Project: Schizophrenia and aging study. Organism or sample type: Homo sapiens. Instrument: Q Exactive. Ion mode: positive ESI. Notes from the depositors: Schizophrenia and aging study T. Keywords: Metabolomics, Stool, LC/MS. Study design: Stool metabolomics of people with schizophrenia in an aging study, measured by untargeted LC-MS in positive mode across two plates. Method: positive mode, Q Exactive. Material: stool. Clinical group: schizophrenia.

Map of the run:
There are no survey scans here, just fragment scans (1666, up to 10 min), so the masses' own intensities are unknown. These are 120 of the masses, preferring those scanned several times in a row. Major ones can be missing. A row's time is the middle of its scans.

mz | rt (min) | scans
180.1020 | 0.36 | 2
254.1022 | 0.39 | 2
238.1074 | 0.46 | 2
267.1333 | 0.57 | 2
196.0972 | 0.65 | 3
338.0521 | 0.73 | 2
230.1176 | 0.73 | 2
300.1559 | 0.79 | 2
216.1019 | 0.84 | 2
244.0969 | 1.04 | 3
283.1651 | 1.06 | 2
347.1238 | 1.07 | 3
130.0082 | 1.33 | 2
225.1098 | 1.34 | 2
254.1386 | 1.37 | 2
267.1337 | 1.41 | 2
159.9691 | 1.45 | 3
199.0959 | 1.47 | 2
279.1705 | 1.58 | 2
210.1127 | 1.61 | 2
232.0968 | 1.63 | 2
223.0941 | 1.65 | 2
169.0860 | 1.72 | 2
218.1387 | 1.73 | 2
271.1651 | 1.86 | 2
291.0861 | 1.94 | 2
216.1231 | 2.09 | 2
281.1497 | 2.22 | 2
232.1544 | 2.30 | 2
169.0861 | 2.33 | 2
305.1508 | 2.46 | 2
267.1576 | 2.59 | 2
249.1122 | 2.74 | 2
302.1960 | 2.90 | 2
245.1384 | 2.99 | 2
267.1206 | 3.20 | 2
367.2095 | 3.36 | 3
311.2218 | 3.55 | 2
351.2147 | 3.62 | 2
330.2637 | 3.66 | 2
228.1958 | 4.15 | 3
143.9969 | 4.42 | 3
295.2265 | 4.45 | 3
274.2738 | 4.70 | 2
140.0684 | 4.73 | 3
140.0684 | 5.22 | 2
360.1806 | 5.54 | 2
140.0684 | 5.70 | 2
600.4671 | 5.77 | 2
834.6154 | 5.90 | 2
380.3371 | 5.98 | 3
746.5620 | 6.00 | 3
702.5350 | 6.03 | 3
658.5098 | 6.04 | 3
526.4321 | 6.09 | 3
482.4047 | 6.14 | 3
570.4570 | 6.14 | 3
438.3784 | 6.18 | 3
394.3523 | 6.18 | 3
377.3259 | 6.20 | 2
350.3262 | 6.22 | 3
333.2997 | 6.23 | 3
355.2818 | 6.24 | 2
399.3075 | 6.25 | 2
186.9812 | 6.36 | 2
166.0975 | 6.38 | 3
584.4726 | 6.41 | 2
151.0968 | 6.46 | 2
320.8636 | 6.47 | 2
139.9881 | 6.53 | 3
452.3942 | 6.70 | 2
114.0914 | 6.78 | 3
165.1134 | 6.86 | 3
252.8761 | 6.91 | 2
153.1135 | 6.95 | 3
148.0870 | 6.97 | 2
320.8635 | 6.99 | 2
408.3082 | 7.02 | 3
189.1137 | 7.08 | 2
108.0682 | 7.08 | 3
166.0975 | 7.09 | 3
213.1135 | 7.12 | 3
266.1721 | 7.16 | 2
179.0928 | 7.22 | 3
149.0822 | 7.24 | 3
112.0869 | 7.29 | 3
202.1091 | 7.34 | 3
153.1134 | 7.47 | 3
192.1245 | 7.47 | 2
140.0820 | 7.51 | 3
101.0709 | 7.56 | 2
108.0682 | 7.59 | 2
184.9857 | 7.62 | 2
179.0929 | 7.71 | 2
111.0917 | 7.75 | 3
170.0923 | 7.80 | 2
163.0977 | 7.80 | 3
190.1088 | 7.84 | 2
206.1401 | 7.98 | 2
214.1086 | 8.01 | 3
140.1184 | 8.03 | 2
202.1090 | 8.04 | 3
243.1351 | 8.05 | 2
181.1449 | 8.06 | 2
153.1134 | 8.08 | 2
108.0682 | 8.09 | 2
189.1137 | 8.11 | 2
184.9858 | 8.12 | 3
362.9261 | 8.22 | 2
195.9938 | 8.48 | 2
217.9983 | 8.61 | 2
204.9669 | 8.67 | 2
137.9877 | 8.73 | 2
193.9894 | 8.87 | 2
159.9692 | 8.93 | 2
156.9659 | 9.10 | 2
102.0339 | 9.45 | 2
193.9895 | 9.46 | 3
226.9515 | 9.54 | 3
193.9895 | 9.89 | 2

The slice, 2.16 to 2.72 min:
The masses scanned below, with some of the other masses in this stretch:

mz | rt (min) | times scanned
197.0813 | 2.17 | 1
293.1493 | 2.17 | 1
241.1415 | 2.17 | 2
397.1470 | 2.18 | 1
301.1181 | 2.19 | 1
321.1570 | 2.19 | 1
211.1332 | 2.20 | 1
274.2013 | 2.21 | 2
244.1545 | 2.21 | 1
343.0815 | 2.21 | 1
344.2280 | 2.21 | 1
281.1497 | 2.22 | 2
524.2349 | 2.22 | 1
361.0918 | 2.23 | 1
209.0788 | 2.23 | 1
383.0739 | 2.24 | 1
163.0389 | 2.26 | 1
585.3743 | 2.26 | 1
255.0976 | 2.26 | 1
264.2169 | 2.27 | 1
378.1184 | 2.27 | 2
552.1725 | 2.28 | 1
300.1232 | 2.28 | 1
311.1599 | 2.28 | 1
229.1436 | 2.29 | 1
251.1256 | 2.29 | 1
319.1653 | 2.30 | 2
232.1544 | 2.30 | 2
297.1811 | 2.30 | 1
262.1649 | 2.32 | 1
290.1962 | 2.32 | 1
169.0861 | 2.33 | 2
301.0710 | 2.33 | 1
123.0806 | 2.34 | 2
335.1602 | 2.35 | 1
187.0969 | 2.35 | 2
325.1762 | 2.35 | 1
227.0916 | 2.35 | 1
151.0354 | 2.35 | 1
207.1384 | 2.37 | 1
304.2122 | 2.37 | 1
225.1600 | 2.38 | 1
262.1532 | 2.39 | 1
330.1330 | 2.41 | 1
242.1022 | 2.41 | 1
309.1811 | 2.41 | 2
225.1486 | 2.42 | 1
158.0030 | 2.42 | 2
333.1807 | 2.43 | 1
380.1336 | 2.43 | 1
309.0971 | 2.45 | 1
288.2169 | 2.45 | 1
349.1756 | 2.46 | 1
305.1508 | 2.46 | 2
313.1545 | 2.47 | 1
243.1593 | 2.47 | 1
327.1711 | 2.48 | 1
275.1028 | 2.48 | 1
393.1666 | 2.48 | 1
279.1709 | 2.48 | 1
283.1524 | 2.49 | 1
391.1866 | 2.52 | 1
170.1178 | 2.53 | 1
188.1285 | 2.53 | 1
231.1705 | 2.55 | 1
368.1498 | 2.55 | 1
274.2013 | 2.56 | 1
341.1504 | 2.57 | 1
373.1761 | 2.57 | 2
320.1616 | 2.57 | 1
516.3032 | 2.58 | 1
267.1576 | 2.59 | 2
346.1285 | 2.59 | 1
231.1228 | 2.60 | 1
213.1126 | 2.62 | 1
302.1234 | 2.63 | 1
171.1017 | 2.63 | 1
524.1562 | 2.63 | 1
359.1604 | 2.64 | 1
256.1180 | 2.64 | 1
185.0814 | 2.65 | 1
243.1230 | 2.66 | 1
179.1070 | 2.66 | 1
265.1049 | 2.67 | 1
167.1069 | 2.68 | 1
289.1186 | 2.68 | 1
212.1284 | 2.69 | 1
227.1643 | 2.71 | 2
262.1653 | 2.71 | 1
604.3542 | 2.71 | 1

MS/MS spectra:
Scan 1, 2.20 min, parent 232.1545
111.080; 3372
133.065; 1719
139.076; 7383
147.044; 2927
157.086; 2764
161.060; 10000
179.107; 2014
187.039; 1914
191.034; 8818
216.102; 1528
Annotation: Best ion formula, uncertain: C11H22NO4+.

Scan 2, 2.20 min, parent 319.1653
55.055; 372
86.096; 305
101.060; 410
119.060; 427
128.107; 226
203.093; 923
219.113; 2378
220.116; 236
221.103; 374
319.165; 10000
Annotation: Likely formula C17H22N2O4 ([M+H]+, ion C17H23N2O4+). A better scan would help confirm this.
Annotated peaks:
  319.165: C17H23N2O4+ precursor
  219.113: C12H15N2O2+
  128.107: C7H14NO+
  119.060: C7H7N2+
  101.060: C5H9O2+
  86.096: C5H12N+
  55.055: C4H7+

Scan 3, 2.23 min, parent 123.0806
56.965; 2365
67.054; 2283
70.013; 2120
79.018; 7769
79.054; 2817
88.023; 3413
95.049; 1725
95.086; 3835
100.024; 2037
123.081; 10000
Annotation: Likely formula C8H10O ([M+H]+, ion C8H11O+).
Annotated peaks:
  123.081: C8H11O+ precursor
  95.086: C7H11+
  95.049: C6H7O+
  79.054: C6H7+
  79.018: C5H3O+
  67.054: C5H7+

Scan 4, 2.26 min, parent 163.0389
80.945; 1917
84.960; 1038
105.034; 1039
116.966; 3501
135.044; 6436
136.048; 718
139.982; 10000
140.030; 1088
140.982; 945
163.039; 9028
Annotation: Best ion formula, uncertain: C9H7O3+. Some main peaks are unassigned, so the spectrum may be mixed.

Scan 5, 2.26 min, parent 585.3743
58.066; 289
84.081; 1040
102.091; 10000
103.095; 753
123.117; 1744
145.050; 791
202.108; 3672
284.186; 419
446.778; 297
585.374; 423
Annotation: Best ion formula, uncertain: C30H53N2O9+.
Annotated peaks:
  585.374: C30H53N2O9+ precursor
  284.186: C15H26NO4+
  202.108: C9H16NO4+
  145.050: C6H9O4+
  123.117: C9H15+
  102.091: C5H12NO+
  84.081: C5H10N+
Candidates for C30H52N2O9 [M+H]+, with the chance of each:
  CC1(C)CC(OC(=O)CCC(=O)OC2CC(C)(C)N(CCOC(=O)CCC(=O)O)C(C)(C)C2)CC(C)(C)N1CCO (in silico): 0.10
  not listed: 0.90

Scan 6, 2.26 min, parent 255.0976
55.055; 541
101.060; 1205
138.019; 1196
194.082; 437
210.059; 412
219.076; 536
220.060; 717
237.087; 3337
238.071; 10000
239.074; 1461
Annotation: Composition C11H15N2O5+; not identified further.
Annotated peaks:
  238.071: C11H12NO5+
  237.087: C11H13N2O4+
  220.060: C11H10NO4+
  219.076: C11H11N2O3+
  194.082: C10H12NO3+
  138.019: C6H4NO3+
  101.060: C5H9O2+
  55.055: C4H7+

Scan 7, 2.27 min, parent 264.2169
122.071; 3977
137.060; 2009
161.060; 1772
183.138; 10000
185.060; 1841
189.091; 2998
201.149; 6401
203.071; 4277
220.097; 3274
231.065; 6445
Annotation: Likely formula C13H29NO4 ([M+H]+, ion C13H30NO4+).

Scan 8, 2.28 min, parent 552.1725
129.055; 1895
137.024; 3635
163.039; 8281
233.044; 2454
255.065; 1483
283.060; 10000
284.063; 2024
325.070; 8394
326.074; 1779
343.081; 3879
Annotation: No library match. Ranked ion formulas (unconfirmed): C25H30NO13+ 0.49. Small ions: 129.055 C6H9O3+.

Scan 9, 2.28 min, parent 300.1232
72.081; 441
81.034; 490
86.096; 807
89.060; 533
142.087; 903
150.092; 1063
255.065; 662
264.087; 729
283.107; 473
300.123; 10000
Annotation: Best ion formula, uncertain: C17H18NO4+.
Annotated peaks:
  300.123: C17H18NO4+ precursor
  255.065: C15H11O4+
  150.092: C9H12NO+
  142.087: C7H12NO2+
  86.096: C5H12N+
  81.034: C5H5O+
  72.081: C4H10N+

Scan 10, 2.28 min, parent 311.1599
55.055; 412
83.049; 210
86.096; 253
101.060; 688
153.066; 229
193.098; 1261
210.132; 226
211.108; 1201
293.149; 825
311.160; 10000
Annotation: Best ion formula, uncertain: C15H23N2O5+.
Annotated peaks:
  311.160: C15H23N2O5+ precursor
  293.149: C15H21N2O4+
  211.108: C10H15N2O3+
  193.098: C10H13N2O2+
  153.066: C7H9N2O2+
  101.060: C5H9O2+
  86.096: C5H12N+
  83.049: C5H7O+
  55.055: C4H7+
Candidates for C15H22N2O5 [M+H]+, with the chance of each:
  5-[[3-(4-carboxybutoxy)-2-pyridinyl]amino]pentanoic acid, O=C(O)CCCCNc1ncccc1OCCCCC(=O)O: 0.31
  O=C(O)CCCCN(CCCCC(=O)O)c1ncccc1O (in silico): 0.03
  not listed: 0.66

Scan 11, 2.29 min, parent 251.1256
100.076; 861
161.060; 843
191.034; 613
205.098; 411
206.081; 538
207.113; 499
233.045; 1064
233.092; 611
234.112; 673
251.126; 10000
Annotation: Composition C12H20NaO4+; not identified further. This ion alone may not settle the call.

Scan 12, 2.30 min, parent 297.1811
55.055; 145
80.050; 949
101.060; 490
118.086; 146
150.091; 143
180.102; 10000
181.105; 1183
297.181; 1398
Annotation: Best ion formula, uncertain: C15H25N2O4+. This ion alone may not settle the call.
Annotated peaks:
  297.181: C15H25N2O4+ precursor
  180.102: C10H14NO2+
  101.060: C5H9O2+
  80.050: C5H6N+

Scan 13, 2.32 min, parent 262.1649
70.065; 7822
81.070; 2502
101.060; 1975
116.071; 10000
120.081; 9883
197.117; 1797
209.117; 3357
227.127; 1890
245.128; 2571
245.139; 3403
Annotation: Best ion formula, uncertain: C12H24NO5+.
Annotated peaks:
  245.139: C12H21O5+
  227.127: C12H19O4+
  209.117: C12H17O3+
  197.117: C11H17O3+
  120.081: C8H10N+
  116.071: C5H10NO2+
  101.060: C5H9O2+
  81.070: C6H9+
  70.065: C4H8N+

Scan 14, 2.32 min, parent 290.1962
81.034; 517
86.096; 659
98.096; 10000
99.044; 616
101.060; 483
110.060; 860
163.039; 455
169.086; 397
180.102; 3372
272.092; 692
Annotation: Best ion formula, uncertain: C14H28NO5+. A better scan would help confirm this.
Annotated peaks:
  110.060: C6H8NO+
  101.060: C5H9O2+
  99.044: C5H7O2+
  98.096: C6H12N+
  86.096: C5H12N+
  81.034: C5H5O+

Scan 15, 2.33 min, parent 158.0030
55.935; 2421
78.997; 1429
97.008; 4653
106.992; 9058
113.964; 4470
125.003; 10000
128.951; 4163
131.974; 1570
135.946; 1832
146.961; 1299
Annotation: Likely iron adduct ion: FeC5H10O2+. A better scan would help confirm this.

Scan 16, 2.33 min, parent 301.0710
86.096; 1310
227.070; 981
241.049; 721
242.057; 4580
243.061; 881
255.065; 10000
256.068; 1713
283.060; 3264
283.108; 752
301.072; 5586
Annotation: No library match. No formula scored well. Precursor loses H2O to 283.060, CH2O2 to 255.065. Small ions: 86.096 C5H12N+.

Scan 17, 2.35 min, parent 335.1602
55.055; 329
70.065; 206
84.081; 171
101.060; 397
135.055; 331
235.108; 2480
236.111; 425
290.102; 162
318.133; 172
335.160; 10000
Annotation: Composition C17H23N2O5+; not identified further. A better scan would help confirm this.
Annotated peaks:
  335.160: C17H23N2O5+ precursor
  318.133: C17H20NO5+
  290.102: C15H16NO5+
  235.108: C12H15N2O3+
  135.055: C7H7N2O+
  101.060: C5H9O2+
  84.081: C5H10N+
  70.065: C4H8N+
  55.055: C4H7+

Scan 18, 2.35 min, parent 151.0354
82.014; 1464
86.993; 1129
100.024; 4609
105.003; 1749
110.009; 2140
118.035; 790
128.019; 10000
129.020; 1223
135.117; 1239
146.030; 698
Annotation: Likely magnesium adduct ion: MgC5H7N2O2+.

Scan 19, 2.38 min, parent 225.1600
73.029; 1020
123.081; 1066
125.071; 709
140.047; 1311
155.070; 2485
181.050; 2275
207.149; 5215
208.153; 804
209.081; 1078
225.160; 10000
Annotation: Likely formula C12H20N2O2 ([M+H]+, ion C12H21N2O2+).
Annotated peaks:
  225.160: C12H21N2O2+ precursor
  207.149: C12H19N2O+
  125.071: C6H9N2O+
  123.081: C8H11O+
  73.029: C3H5O2+

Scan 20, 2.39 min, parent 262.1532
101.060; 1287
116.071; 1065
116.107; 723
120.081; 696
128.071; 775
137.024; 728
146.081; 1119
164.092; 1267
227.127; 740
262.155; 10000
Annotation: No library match. No formula scored well. Small ions: 128.071 C6H10NO2+, 120.081 C8H10N+, 116.107 C6H14NO+, 116.071 C5H10NO2+, 101.060 C5H9O2+.

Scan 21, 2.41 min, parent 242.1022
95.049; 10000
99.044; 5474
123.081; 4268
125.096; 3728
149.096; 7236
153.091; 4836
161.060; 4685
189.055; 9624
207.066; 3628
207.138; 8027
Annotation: Likely formula C11H12O5 ([M+NH4]+, ion C11H16NO5+).
Annotated peaks:
  207.066: C11H11O4+
  189.055: C11H9O3+
  161.060: C10H9O2+
  153.091: C9H13O2+
  149.096: C10H13O+
  125.096: C8H13O+
  123.081: C8H11O+
  99.044: C5H7O2+
  95.049: C6H7O+

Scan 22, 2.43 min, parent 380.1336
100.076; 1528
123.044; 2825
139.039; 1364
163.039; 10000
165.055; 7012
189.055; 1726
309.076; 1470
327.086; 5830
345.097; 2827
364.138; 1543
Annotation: Likely formula C18H18O8 ([M+NH4]+, ion C18H22NO8+).
Annotated peaks:
  345.097: C18H17O7+
  327.086: C18H15O6+
  309.076: C18H13O5+
  189.055: C11H9O3+
  165.055: C9H9O3+
  163.039: C9H7O3+
  139.039: C7H7O3+
  123.044: C7H7O2+

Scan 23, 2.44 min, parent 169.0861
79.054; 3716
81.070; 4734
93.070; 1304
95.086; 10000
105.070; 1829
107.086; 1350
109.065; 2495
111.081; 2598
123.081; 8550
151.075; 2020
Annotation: Composition C9H13O3+; not identified further.
Annotated peaks:
  151.075: C9H11O2+
  123.081: C8H11O+
  111.081: C7H11O+
  109.065: C7H9O+
  107.086: C8H11+
  105.070: C8H9+
  95.086: C7H11+
  93.070: C7H9+
  81.070: C6H9+
  79.054: C6H7+

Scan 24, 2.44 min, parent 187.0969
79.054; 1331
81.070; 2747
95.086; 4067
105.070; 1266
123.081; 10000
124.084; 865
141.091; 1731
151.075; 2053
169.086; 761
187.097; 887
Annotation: Composition C9H15O4+; not identified further.
Annotated peaks:
  187.097: C9H15O4+ precursor
  169.086: C9H13O3+
  151.075: C9H11O2+
  141.091: C8H13O2+
  123.081: C8H11O+
  105.070: C8H9+
  95.086: C7H11+
  81.070: C6H9+
  79.054: C6H7+

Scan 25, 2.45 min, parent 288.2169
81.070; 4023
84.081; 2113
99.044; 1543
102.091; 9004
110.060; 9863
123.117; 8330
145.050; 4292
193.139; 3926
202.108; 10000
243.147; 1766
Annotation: Composition C15H30NO4+; not identified further.
Annotated peaks:
  202.108: C9H16NO4+
  145.050: C6H9O4+
  123.117: C9H15+
  99.044: C5H7O2+
  81.070: C6H9+

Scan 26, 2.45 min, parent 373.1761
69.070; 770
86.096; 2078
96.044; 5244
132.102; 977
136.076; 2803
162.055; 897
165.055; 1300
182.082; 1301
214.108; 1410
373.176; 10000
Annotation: Best ion formula, uncertain: C20H25N2O5+.
Annotated peaks:
  373.176: C20H25N2O5+ precursor
  214.108: C10H16NO4+
  182.082: C9H12NO3+
  165.055: C9H9O3+
  162.055: C9H8NO2+
  136.076: C8H10NO+
  132.102: C6H14NO2+
  96.044: C5H6NO+
  86.096: C5H12N+
  69.070: C5H9+

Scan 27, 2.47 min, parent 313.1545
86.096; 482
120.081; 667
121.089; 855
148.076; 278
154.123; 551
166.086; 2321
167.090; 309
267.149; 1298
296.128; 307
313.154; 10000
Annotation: Composition C18H21N2O3+; not identified further.
Annotated peaks:
  313.154: C18H21N2O3+ precursor
  296.128: C18H18NO3+
  267.149: C17H19N2O+
  166.086: C9H12NO2+
  154.123: C9H16NO+
  148.076: C9H10NO+
  121.089: C8H11N+•
  120.081: C8H10N+
  86.096: C5H12N+

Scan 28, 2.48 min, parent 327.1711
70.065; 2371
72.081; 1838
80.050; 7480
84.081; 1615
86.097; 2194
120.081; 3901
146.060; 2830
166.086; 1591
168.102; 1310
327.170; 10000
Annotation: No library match. Ranked ion formulas (unconfirmed): C19H23N2O3+ 0.40. Small ions: 120.081 C8H10N+, 86.097 C5H12N+, 84.081 C5H10N+, 80.050 C5H6N+, 72.081 C4H10N+, 70.065 C4H8N+.

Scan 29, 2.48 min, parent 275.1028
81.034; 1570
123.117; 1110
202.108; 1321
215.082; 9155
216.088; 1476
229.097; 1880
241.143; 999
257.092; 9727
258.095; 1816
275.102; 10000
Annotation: Likely formula C14H14N2O4 ([M+H]+, ion C14H15N2O4+).
Annotated peaks:
  275.102: C14H15N2O4+ precursor
  257.092: C14H13N2O3+
  229.097: C13H13N2O2+
  215.082: C12H11N2O2+
  81.034: C5H5O+

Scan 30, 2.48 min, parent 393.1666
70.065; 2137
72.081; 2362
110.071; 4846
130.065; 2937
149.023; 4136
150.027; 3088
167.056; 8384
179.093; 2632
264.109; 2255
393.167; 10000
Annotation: Best ion formula, uncertain: C20H21N6O3+.
Annotated peaks:
  393.167: C20H21N6O3+ precursor
  264.109: C11H14N5O3+
  179.093: C8H11N4O+
  167.056: C6H7N4O2+
  149.023: C8H5O3+
  130.065: C9H8N+
  110.071: C5H8N3+
  72.081: C4H10N+
  70.065: C4H8N+

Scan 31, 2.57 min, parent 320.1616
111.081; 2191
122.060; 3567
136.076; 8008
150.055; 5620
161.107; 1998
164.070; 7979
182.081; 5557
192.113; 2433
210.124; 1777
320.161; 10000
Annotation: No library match. Ranked ion formulas (unconfirmed): C16H22N3O4+ 0.49. Small ions: 161.107 C10H13N2+, 136.076 C8H10NO+, 122.060 C7H8NO+, 111.081 C7H11O+.

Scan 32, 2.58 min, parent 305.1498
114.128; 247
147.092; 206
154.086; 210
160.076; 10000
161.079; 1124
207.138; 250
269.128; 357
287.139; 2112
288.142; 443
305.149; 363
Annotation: Likely formula C16H20N2O4 ([M+H]+, ion C16H21N2O4+).
Annotated peaks:
  305.149: C16H21N2O4+ precursor
  287.139: C16H19N2O3+
  160.076: C10H10NO+
Candidates for C16H20N2O4 [M+H]+, with the chance of each:
  O=C(O)CCCCC(=O)NCCc1c[nH]c2ccc(O)cc12 (in silico): 0.20
  not listed: 0.80

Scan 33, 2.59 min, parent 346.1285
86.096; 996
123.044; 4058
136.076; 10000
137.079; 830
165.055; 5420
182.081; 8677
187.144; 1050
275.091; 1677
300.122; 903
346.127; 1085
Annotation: Level 3: related to the [M+H]+ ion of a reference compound, O=C(CCc1ccccc1)NC(Cc1ccc(O)cc1)C(=O)O, with +O2 (+31.9898 Da). Likely C18H19NO6, observed as [M+H]+. Treat the relationship as a lead only.
Annotated peaks:
  346.127: C18H20NO6+ precursor
  300.122: C17H18NO4+
  182.081: C9H12NO3+
  165.055: C9H9O3+
  136.076: C8H10NO+
  123.044: C7H7O2+

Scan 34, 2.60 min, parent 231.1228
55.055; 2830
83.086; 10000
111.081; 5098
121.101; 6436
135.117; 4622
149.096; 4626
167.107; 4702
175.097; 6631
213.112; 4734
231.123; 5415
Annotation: Formula C11H18O5 ([M+H]+), rings plus double bonds: 3. No structure assigned.
Annotated peaks:
  231.123: C11H19O5+ precursor
  213.112: C11H17O4+
  175.097: C8H15O4+
  167.107: C10H15O2+
  149.096: C10H13O+
  135.117: C10H15+
  121.101: C9H13+
  111.081: C7H11O+
  83.086: C6H11+
  55.055: C4H7+

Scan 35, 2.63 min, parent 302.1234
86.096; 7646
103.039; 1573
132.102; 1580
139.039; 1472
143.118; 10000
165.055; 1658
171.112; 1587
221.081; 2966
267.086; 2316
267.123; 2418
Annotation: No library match. No formula scored well. Precursor loses H2O + NH3 to 267.086. Small ions: 143.118 C7H15N2O+, 139.039 C7H7O3+, 132.102 C6H14NO2+, 103.039 C4H7O3+, 86.096 C5H12N+.

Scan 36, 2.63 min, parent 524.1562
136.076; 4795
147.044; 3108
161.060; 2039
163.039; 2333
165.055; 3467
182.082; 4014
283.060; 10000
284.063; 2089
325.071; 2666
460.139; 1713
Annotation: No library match. Ranked ion formulas (unconfirmed): C27H26NO10+ 0.26. Precursor loses CH2O2 + H2O to 460.139. Small ions: 136.076 C8H10NO+.

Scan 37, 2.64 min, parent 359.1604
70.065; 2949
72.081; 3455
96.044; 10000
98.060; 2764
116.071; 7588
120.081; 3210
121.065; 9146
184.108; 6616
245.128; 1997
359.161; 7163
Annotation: Best ion formula, uncertain: C19H23N2O5+. This ion alone may not settle the call.
Annotated peaks:
  359.161: C19H23N2O5+ precursor
  245.128: C14H17N2O2+
  121.065: C8H9O+
  120.081: C8H10N+
  116.071: C5H10NO2+
  98.060: C5H8NO+
  96.044: C5H6NO+
  72.081: C4H10N+
  70.065: C4H8N+

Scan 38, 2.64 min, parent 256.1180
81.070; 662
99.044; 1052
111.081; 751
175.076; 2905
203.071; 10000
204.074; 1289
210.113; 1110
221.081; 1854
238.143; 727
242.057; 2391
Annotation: Likely formula C12H14O5 ([M+NH4]+, ion C12H18NO5+).
Annotated peaks:
  221.081: C12H13O4+
  210.113: C11H16NO3+
  203.071: C12H11O3+
  175.076: C11H11O2+
  111.081: C7H11O+
  99.044: C5H7O2+
  81.070: C6H9+

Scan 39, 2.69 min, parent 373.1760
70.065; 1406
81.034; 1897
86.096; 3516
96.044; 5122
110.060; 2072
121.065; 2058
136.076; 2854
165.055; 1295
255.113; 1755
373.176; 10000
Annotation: Best ion formula, uncertain: C20H25N2O5+.
Annotated peaks:
  373.176: C20H25N2O5+ precursor
  255.113: C15H15N2O2+
  165.055: C9H9O3+
  136.076: C8H10NO+
  121.065: C8H9O+
  110.060: C6H8NO+
  96.044: C5H6NO+
  86.096: C5H12N+
  81.034: C5H5O+
  70.065: C4H8N+
Candidates for C20H24N2O5 [M+H]+, with the chance of each:
  diamfenetide, CC(=O)Nc1ccc(OCCOCCOc2ccc(NC(C)=O)cc2)cc1: 0.47
  not listed: 0.53

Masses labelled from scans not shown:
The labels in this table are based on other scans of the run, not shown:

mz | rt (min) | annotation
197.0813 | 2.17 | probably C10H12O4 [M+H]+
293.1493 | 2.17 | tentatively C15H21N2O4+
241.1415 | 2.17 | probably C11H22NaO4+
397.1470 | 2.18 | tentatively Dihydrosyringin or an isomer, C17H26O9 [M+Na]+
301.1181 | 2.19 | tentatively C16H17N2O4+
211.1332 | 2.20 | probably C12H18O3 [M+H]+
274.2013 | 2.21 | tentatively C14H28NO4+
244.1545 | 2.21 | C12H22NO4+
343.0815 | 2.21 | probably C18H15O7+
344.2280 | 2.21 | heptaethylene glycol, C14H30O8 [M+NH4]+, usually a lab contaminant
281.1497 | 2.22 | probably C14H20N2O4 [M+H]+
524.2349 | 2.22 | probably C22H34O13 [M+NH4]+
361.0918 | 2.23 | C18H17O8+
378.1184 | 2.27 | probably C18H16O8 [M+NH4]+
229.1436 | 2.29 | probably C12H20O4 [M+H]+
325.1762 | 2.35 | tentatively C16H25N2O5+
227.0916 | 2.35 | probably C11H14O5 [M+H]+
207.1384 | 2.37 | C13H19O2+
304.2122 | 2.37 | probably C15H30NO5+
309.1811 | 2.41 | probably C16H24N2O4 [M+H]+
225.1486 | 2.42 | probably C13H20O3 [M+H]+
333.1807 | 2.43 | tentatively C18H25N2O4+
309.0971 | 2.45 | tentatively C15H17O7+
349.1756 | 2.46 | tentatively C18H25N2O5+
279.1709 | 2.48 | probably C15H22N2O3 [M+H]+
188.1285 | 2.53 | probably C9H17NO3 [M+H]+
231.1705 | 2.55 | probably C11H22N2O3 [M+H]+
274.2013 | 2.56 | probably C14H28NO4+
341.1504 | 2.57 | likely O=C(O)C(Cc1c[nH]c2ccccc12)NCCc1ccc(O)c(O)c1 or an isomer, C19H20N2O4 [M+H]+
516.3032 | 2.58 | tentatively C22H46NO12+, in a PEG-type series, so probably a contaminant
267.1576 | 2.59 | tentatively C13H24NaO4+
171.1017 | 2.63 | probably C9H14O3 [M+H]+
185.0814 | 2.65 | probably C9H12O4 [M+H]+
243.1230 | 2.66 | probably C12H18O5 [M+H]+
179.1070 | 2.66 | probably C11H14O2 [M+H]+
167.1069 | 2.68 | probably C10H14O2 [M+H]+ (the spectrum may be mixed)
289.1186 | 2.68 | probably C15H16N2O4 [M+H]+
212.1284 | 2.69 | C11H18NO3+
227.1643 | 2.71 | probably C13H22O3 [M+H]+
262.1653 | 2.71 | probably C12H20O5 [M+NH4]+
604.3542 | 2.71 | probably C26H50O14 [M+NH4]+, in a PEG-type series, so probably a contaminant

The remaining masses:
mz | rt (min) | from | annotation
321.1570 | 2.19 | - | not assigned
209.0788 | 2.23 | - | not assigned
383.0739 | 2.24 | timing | probably [M+Na]+ of the molecule that gives 378.1184 (C18H16O8)
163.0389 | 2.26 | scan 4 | tentatively C9H7O3+ (the spectrum may be mixed)
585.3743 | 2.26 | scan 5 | tentatively C30H53N2O9+
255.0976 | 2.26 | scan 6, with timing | C11H15N2O5+, though it may just be [M+2Na-H]+ of the molecule that gives 211.1332 (C12H18O3)
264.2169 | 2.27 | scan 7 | probably C13H29NO4 [M+H]+
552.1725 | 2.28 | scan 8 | not assigned
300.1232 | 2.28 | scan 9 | tentatively C17H18NO4+
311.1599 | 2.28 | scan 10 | tentatively C15H23N2O5+
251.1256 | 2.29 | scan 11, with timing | probably [M+Na]+ of the molecule that gives 229.1436 (C12H20O4)
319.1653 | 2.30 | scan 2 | probably C17H22N2O4 [M+H]+
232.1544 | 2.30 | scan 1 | tentatively C11H22NO4+
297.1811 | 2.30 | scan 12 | tentatively C15H25N2O4+
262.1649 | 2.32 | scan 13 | tentatively C12H24NO5+
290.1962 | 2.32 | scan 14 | tentatively C14H28NO5+
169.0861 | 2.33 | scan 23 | C9H13O3+
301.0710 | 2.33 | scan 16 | not assigned
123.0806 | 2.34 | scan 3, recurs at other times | probably C8H10O [M+H]+ (perhaps background, or a peak's tail)
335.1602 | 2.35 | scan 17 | probably C17H23N2O5+
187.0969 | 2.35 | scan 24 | C9H15O4+
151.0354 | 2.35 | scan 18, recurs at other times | probably a magnesium adduct ion (perhaps background, or a peak's tail)
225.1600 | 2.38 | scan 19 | probably C12H20N2O2 [M+H]+
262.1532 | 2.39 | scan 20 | not assigned
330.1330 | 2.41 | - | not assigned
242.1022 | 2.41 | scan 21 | probably C11H12O5 [M+NH4]+
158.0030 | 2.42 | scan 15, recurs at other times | probably an iron adduct ion (perhaps background, or a peak's tail)
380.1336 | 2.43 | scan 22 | probably C18H18O8 [M+NH4]+
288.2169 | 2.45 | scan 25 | C15H30NO4+
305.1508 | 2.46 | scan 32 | probably C16H20N2O4 [M+H]+
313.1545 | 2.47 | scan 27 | C18H21N2O3+
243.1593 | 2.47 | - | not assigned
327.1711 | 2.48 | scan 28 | not assigned
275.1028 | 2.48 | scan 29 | probably C14H14N2O4 [M+H]+
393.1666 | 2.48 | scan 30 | tentatively C20H21N6O3+
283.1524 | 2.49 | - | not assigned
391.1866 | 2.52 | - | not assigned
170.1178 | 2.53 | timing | probably [M+H-H2O]+ of the molecule that gives 188.1285 (C9H17NO3)
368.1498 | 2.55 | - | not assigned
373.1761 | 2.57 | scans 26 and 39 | tentatively C20H25N2O5+
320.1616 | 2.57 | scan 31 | not assigned
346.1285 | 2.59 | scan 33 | probably C18H19NO6 [M+H]+
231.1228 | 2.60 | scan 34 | probably C11H18O5 [M+H]+
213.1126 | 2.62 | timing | probably [M+H-H2O]+ of the molecule that gives 231.1228 (C11H18O5)
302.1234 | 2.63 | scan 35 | not assigned
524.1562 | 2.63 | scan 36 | not assigned
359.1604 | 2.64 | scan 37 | tentatively C19H23N2O5+
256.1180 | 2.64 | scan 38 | probably C12H14O5 [M+NH4]+
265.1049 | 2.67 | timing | probably [M+Na]+ of the molecule that gives 243.1230 (C12H18O5)

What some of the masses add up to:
- At 2.27 min, 2 masses probably come from one molecule, C18H16O8: 378.1184 [M+NH4]+ and 383.0739 [M+Na]+.
- At 2.29 min, 2 masses probably come from one molecule, C12H20O4: 229.1436 [M+H]+ and 251.1256 [M+Na]+.
- At 2.53 min, 2 masses probably come from one molecule, C9H17NO3: 188.1285 [M+H]+ and 170.1178 [M+H-H2O]+.
- At 2.60 min, 2 masses probably come from one molecule, C11H18O5: 231.1228 [M+H]+ and 213.1126 [M+H-H2O]+.
- At 2.66 min, 2 masses probably come from one molecule, C12H18O5: 243.1230 [M+H]+ and 265.1049 [M+Na]+.